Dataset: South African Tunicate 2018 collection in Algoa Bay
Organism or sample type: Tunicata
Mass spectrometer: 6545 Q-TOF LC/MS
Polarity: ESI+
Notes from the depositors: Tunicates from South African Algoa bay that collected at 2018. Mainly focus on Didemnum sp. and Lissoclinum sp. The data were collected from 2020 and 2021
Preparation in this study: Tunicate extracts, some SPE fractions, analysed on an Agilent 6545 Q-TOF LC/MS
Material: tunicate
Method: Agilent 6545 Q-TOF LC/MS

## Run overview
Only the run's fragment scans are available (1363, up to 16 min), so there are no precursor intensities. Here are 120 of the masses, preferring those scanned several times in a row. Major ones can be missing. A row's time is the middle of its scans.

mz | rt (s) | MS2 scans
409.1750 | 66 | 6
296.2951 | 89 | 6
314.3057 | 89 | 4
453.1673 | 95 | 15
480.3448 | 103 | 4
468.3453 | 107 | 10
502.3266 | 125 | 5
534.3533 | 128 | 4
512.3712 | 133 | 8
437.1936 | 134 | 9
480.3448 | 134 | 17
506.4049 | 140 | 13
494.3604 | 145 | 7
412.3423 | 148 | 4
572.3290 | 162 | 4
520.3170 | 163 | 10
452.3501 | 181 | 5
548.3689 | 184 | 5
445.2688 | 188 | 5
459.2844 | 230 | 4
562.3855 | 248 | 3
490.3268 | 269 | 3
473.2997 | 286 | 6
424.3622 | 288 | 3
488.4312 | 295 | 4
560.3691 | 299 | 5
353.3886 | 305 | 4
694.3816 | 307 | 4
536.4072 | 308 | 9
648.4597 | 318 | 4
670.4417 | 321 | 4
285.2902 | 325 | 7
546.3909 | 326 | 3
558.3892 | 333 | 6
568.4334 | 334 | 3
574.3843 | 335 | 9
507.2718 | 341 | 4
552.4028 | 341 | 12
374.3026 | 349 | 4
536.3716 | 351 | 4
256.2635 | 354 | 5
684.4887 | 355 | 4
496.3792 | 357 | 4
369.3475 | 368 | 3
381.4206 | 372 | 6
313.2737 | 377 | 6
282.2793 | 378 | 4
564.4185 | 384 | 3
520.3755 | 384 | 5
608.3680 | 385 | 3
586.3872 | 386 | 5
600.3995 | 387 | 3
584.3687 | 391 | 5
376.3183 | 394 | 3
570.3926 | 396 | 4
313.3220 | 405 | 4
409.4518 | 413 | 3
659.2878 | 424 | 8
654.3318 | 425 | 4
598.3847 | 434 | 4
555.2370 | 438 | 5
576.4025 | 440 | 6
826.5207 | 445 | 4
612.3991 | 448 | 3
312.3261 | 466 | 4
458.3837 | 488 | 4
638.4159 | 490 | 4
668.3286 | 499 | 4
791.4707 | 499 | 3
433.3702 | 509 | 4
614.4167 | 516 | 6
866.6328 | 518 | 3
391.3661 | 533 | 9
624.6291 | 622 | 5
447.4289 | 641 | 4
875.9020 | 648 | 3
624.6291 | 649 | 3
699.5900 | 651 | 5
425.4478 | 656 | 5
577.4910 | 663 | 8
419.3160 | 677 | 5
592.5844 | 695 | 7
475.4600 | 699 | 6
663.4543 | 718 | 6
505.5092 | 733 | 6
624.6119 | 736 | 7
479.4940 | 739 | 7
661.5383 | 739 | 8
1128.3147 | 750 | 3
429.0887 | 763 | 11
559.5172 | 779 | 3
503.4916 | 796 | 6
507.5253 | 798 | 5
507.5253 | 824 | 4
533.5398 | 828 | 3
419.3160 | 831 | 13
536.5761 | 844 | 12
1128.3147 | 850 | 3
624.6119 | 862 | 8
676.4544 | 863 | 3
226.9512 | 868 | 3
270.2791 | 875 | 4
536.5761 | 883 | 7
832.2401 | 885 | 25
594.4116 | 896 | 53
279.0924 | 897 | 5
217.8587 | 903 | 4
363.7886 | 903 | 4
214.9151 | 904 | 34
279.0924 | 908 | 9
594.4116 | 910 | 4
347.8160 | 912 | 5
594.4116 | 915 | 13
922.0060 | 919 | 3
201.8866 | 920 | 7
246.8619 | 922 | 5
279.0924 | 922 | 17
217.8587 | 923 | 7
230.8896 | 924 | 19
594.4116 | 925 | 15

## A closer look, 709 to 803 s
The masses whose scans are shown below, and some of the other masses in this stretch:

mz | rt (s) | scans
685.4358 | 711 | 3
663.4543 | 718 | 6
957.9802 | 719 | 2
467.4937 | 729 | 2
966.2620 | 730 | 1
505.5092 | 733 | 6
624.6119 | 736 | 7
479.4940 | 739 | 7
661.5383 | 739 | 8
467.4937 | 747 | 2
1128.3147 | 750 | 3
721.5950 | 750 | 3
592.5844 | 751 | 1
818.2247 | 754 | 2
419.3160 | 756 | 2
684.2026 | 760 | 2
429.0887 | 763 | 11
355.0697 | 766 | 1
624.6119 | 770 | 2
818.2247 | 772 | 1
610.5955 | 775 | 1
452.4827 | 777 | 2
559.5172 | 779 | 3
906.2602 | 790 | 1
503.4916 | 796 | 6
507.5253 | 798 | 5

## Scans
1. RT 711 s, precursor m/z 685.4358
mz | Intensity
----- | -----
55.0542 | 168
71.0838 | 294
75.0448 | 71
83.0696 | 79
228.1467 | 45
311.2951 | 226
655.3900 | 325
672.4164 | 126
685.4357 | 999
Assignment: The ion is C42H63NaO4P+. Another ion of the same compound would help confirm this.

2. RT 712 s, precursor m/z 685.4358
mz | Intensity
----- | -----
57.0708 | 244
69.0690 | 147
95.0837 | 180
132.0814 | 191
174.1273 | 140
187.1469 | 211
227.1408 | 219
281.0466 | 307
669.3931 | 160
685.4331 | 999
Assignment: The ion is C42H63NaO4P+. Another ion of the same compound would help confirm this.

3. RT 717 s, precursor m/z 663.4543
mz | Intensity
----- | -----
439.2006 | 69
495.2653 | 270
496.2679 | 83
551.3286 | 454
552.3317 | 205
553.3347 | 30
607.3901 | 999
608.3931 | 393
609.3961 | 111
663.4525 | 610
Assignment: Assigned ions: 607.3901 C38H56O4P+, 551.3286 C34H48O4P+, 495.2653 C30H40O4P+, 439.2006 C26H32O4P+. Level 2: Tris(2,4-di-tert-butylphenyl)phosphate | C42H63O4P | [M+H]+ | CC(C)(C)c1ccc(OP(=O)(Oc2ccc(C(C)(C)C)cc2C(C)(C)C)Oc2ccc(C(C)(C)C)cc2C(C)(C)C)c(C(C)(C)C)c1. Class: Organic acids and derivatives / Organic phosphoric acids and derivatives.

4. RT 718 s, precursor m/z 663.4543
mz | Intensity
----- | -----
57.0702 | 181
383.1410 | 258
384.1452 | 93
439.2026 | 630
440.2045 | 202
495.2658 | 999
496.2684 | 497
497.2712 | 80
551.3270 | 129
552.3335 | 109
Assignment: Assigned product ions: 495.2658 C30H40O4P+, 439.2026 C26H32O4P+, 383.1410 C22H24O4P+. [M+H]+ of C42H63O4P, probably Tris(2,4-di-tert-butylphenyl)phosphate, CC(C)(C)c1ccc(OP(=O)(Oc2ccc(C(C)(C)C)cc2C(C)(C)C)Oc2ccc(C(C)(C)C)cc2C(C)(C)C)c(C(C)(C)C)c1. Estimated probability 0.82. Class: Organic phosphoric acids and derivatives.
Ranked candidates for C42H63O4P [M+H]+:
  Tris(2,4-di-tert-butylphenyl)phosphate, CC(C)(C)c1ccc(OP(=O)(Oc2ccc(C(C)(C)C)cc2C(C)(C)C)Oc2ccc(C(C)(C)C)cc2C(C)(C)C)c(C(C)(C)C)c1, p=82%
  something else, p=18%

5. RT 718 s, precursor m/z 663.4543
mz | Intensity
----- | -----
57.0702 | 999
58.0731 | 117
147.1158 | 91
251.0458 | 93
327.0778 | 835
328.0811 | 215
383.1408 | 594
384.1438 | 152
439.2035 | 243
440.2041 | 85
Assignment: Peaks explained: 383.1408 C22H24O4P+, 57.0702 C4H9+. Likely formula C42H63O4P ([M+H]+, ion C42H64O4P+). Estimated probability 0.96. Class: Organic phosphoric acids and derivatives.
Ranked candidates for C42H63O4P [M+H]+:
  Tris(2,4-di-tert-butylphenyl)phosphate, CC(C)(C)c1ccc(OP(=O)(Oc2ccc(C(C)(C)C)cc2C(C)(C)C)Oc2ccc(C(C)(C)C)cc2C(C)(C)C)c(C(C)(C)C)c1, p=46%
  tris[2-(2,4,4-trimethylpentan-2-yl)phenyl] phosphate, CC(C)(C)CC(C)(C)c1ccccc1OP(=O)(Oc1ccccc1C(C)(C)CC(C)(C)C)Oc1ccccc1C(C)(C)CC(C)(C)C, p=5%
  something else, p=49%

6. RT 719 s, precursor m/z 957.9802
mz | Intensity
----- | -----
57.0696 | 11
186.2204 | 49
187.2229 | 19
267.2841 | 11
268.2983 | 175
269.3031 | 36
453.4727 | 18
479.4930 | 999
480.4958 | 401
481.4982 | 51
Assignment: Likely formula C31H62N2O ([2M+H]+, ion C62H125N4O2+). Another ion of the same compound would help confirm this. Estimated probability 0.76.

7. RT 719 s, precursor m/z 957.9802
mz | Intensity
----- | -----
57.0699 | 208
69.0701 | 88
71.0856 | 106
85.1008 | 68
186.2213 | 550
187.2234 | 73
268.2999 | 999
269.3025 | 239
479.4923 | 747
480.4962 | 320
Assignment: Likely formula C31H62N2O ([2M+H]+, ion C62H125N4O2+). Another ion of the same compound would help confirm this. Estimated probability 0.81.

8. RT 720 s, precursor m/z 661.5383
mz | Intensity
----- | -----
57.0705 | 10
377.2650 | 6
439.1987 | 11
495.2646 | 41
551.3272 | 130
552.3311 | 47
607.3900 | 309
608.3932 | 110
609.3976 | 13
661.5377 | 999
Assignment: Best ion formula, uncertain: C39H74NaO6+. This scan alone may not settle the call.

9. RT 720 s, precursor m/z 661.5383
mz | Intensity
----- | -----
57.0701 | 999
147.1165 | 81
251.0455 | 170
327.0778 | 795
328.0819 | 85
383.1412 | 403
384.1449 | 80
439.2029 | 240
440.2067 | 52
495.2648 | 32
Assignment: Best ion formula, uncertain: C39H74NaO6+. This scan alone may not settle the call.

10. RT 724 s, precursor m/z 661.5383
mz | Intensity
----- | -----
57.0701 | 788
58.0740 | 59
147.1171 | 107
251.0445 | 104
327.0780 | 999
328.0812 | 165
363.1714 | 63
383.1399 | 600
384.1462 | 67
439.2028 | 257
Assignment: Best ion formula, uncertain: C39H74NaO6+. This scan alone may not settle the call.

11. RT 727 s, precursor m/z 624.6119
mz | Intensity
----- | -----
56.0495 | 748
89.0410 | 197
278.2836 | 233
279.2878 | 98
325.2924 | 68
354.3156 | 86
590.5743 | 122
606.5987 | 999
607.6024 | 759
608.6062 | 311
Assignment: Mass differences fit H2O to 606.5987. Tentative formulas, best first: C43H78NO+, score 0.72. The first would be C43H77NO as [M+H]+. If C43H78NO+: peaks explained: 606.5987 C43H76N+, 278.2836 C19H36N+, 56.0495 C3H6N+. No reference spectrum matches.

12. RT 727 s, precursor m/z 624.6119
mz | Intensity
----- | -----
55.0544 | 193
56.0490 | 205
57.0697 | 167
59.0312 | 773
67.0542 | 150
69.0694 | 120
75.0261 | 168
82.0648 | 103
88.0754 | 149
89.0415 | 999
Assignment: Low-mass fragments fit 88.0754 C4H10NO+, 67.0542 C5H7+, 57.0697 C4H9+, 56.0490 C3H6N+, 55.0544 C4H7+. No confident formula. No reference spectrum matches.

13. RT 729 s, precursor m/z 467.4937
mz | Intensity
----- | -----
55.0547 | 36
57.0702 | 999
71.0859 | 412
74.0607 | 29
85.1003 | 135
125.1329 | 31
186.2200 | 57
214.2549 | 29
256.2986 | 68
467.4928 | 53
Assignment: Assigned ions: 71.0859 C5H11+, 57.0702 C4H9+. The ion is C30H63N2O+. Estimated probability 1.00.

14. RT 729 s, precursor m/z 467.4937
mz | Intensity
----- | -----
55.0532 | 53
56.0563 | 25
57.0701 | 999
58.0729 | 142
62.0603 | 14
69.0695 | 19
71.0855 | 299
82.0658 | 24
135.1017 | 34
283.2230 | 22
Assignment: Fragment formulas: 71.0855 C5H11+, 57.0701 C4H9+, 55.0532 C4H7+. The ion is C30H63N2O+. Estimated probability 0.92.

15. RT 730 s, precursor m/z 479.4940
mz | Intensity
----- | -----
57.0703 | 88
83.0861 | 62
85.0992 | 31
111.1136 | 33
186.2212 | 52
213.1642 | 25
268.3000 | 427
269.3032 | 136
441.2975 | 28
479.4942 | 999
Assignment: Assigned product ions: 268.3000 C18H38N+, 83.0861 C6H11+, 57.0703 C4H9+. Likely formula C31H62N2O ([M+H]+, ion C31H63N2O+). Estimated probability 0.90.
Ranked candidates for C31H62N2O [M+H]+:
  CCCCCCCCC=CCCCCCCCCNC(=O)NCCCCCCCCCCCC (in silico), p=18%
  something else, p=82%

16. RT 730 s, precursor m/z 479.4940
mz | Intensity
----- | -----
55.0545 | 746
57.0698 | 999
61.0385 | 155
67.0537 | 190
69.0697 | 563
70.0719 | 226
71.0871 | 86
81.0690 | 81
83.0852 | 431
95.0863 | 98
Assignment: Assigned product ions: 83.0852 C6H11+, 81.0690 C6H9+, 69.0697 C5H9+, 67.0537 C5H7+, 57.0698 C4H9+, 55.0545 C4H7+. Likely formula C31H62N2O ([M+H]+, ion C31H63N2O+). Estimated probability 0.84.
Ranked candidates for C31H62N2O [M+H]+:
  CCCCCCCCC=CCCCCCCCCNC(=O)NCCCCCCCCCCCC (in silico), p=21%
  something else, p=79%

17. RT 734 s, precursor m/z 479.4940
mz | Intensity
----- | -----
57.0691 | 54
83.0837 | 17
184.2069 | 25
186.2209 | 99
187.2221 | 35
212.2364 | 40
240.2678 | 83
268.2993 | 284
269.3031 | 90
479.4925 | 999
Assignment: Peaks explained: 268.2993 C18H38N+, 240.2678 C16H34N+, 186.2209 C12H28N+, 57.0691 C4H9+. Likely formula C31H62N2O ([M+H]+, ion C31H63N2O+). Estimated probability 0.91.
Ranked candidates for C31H62N2O [M+H]+:
  CCCCCCCCC=CCCCCCCCCNC(=O)NCCCCCCCCCCCC (in silico), p=18%
  something else, p=82%

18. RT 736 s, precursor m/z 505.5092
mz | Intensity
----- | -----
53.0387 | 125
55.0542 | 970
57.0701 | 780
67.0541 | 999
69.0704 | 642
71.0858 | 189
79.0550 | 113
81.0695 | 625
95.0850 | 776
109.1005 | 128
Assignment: Best ion formula, uncertain: C33H65N2O+. This scan alone may not settle the call. Estimated probability 0.69.
Ranked candidates for C33H64N2O [M+H]+:
  CCCCCC=CCC=CCCCCCCCCNC(=O)NCCCCCCCCCCCCCC (in silico), p=11%
  something else, p=89%

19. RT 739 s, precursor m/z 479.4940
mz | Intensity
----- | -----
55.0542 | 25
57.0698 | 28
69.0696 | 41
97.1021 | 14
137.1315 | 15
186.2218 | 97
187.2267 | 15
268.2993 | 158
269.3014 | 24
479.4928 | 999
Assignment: Likely formula C31H62N2O ([M+H]+, ion C31H63N2O+). Estimated probability 0.92.
Ranked candidates for C31H62N2O [M+H]+:
  CCCCCCCCC=CCCCCCCCCNC(=O)NCCCCCCCCCCCC (in silico), p=18%
  something else, p=82%

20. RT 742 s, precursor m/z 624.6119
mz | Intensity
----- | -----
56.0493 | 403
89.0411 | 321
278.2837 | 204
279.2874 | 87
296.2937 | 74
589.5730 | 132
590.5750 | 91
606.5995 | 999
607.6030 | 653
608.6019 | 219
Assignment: Mass differences fit H2O to 606.5995, H2O + NH3 to 589.5730. Low-mass fragments fit 56.0493 C3H6N+. No confident formula. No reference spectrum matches.

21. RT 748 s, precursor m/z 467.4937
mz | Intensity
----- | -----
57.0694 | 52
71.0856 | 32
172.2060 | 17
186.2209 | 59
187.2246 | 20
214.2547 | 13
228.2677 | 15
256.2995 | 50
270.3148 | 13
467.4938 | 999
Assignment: Fragment formulas: 186.2209 C12H28N+, 57.0694 C4H9+. The ion is C30H63N2O+. Estimated probability 0.99.

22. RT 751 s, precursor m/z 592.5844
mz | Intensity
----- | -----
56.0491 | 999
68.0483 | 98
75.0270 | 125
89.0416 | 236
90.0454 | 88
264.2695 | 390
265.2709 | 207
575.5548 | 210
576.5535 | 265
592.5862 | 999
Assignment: Mass differences fit NH3 to 575.5548. Low-mass fragments fit 56.0491 C3H6N+. No confident formula. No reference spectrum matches.

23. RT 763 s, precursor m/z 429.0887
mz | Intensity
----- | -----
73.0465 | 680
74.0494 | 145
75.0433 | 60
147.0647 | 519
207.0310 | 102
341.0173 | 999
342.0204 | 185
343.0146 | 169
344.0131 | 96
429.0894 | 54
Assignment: Likely siloxane background ion. Estimated probability 0.95.

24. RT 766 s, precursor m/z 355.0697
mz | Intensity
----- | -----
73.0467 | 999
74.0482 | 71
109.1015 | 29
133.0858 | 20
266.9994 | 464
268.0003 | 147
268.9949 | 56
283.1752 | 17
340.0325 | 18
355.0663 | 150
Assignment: Likely siloxane background ion. Estimated probability 0.95.

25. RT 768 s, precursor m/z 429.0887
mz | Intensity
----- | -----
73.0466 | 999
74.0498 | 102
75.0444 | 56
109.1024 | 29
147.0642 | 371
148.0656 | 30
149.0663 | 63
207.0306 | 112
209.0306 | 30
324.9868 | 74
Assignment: Likely siloxane background ion. Estimated probability 0.95.

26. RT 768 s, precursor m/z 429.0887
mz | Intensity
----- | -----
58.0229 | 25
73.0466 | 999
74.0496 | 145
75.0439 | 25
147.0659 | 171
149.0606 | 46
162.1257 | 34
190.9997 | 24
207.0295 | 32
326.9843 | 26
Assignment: Likely siloxane background ion. Estimated probability 0.95.

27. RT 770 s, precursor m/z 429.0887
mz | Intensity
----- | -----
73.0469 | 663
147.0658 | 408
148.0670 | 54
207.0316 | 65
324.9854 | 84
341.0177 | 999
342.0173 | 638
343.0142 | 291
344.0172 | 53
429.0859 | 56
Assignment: Likely siloxane background ion. Estimated probability 0.95.

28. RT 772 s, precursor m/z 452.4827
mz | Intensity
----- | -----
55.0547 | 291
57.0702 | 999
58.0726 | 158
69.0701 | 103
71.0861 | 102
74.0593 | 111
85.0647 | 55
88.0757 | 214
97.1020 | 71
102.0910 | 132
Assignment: Assigned product ions: 102.0910 C5H12NO+, 88.0757 C4H10NO+, 74.0593 C3H8NO+, 69.0701 C5H9+, 57.0702 C4H9+, 55.0547 C4H7+. Tentatively triacontanamide, CCCCCCCCCCCCCCCCCCCCCCCCCCCCCC(N)=O or a related isomer (C30H61NO, [M+H]+). Estimated probability 0.50. Class: Fatty Acyls.

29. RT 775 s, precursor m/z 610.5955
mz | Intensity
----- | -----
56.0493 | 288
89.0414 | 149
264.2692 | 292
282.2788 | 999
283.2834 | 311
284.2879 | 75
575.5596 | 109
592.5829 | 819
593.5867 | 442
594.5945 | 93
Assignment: Mass differences fit H2O to 592.5829. Tentative formulas, best first: C42H76NO+, score 0.78. The first would be C42H75NO as [M+H]+. If C42H76NO+: fragment formulas: 592.5829 C42H74N+, 282.2788 C18H36NO+. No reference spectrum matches.

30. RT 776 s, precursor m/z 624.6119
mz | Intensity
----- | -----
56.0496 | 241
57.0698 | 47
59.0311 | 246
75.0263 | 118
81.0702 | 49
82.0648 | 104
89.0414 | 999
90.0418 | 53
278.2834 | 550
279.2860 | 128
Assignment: Low-mass fragments fit 82.0648 C5H8N+, 56.0496 C3H6N+. No confident formula. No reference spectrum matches.

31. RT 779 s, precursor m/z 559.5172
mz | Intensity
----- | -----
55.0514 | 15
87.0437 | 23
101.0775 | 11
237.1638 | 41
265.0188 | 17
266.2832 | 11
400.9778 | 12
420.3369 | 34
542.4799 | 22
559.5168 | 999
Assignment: The ion is C34H68N2NaO2+. Another ion of the same compound would help confirm this.

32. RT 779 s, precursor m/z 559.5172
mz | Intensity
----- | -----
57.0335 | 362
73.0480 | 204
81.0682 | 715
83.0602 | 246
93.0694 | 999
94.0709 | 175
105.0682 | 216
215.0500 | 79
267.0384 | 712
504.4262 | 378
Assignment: Best ion formula, uncertain: C34H68N2NaO2+. Another ion of the same compound would help confirm this. Estimated probability 0.72.

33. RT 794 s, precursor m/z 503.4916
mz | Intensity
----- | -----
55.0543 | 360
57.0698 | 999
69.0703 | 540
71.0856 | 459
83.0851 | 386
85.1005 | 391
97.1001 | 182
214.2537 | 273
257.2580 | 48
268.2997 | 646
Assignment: Best ion formula, uncertain: C31H64N2NaO+. Another ion of the same compound would help confirm this. Estimated probability 0.54.

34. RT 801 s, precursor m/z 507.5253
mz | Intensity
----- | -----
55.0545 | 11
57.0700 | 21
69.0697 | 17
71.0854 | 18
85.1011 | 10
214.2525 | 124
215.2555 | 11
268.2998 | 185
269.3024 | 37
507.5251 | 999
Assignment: Assigned product ions: 268.2998 C18H38N+, 214.2525 C14H32N+, 57.0700 C4H9+. The ion is C33H67N2O+. Estimated probability 0.97.

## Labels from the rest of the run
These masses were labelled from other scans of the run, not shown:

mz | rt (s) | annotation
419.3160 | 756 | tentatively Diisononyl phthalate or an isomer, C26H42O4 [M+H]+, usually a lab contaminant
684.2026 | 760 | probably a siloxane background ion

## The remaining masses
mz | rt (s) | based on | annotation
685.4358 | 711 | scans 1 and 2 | probably C42H63NaO4P+
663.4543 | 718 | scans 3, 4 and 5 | putatively Tris(2,4-di-tert-butylphenyl)phosphate, C42H63O4P [M+H]+, usually a lab contaminant
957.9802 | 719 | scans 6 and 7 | probably C31H62N2O [2M+H]+
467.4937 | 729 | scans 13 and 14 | C30H63N2O+
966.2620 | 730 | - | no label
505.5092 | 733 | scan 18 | tentatively C33H65N2O+
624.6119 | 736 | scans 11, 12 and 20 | no label
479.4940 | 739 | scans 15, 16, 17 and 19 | probably C31H62N2O [M+H]+
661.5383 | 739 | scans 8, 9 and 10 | tentatively C39H74NaO6+
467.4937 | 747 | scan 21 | C30H63N2O+
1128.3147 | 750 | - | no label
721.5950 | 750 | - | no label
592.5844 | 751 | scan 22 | no label
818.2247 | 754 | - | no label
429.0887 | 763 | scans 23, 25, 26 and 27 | probably a siloxane background ion
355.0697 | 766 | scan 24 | probably a siloxane background ion
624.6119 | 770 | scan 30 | no label
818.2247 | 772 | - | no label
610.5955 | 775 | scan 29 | no label
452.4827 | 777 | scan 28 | tentatively triacontanamide or an isomer, C30H61NO [M+H]+
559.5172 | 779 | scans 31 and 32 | probably C34H68N2NaO2+
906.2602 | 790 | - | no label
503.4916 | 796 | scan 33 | tentatively C31H64N2NaO+
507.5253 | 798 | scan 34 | C33H67N2O+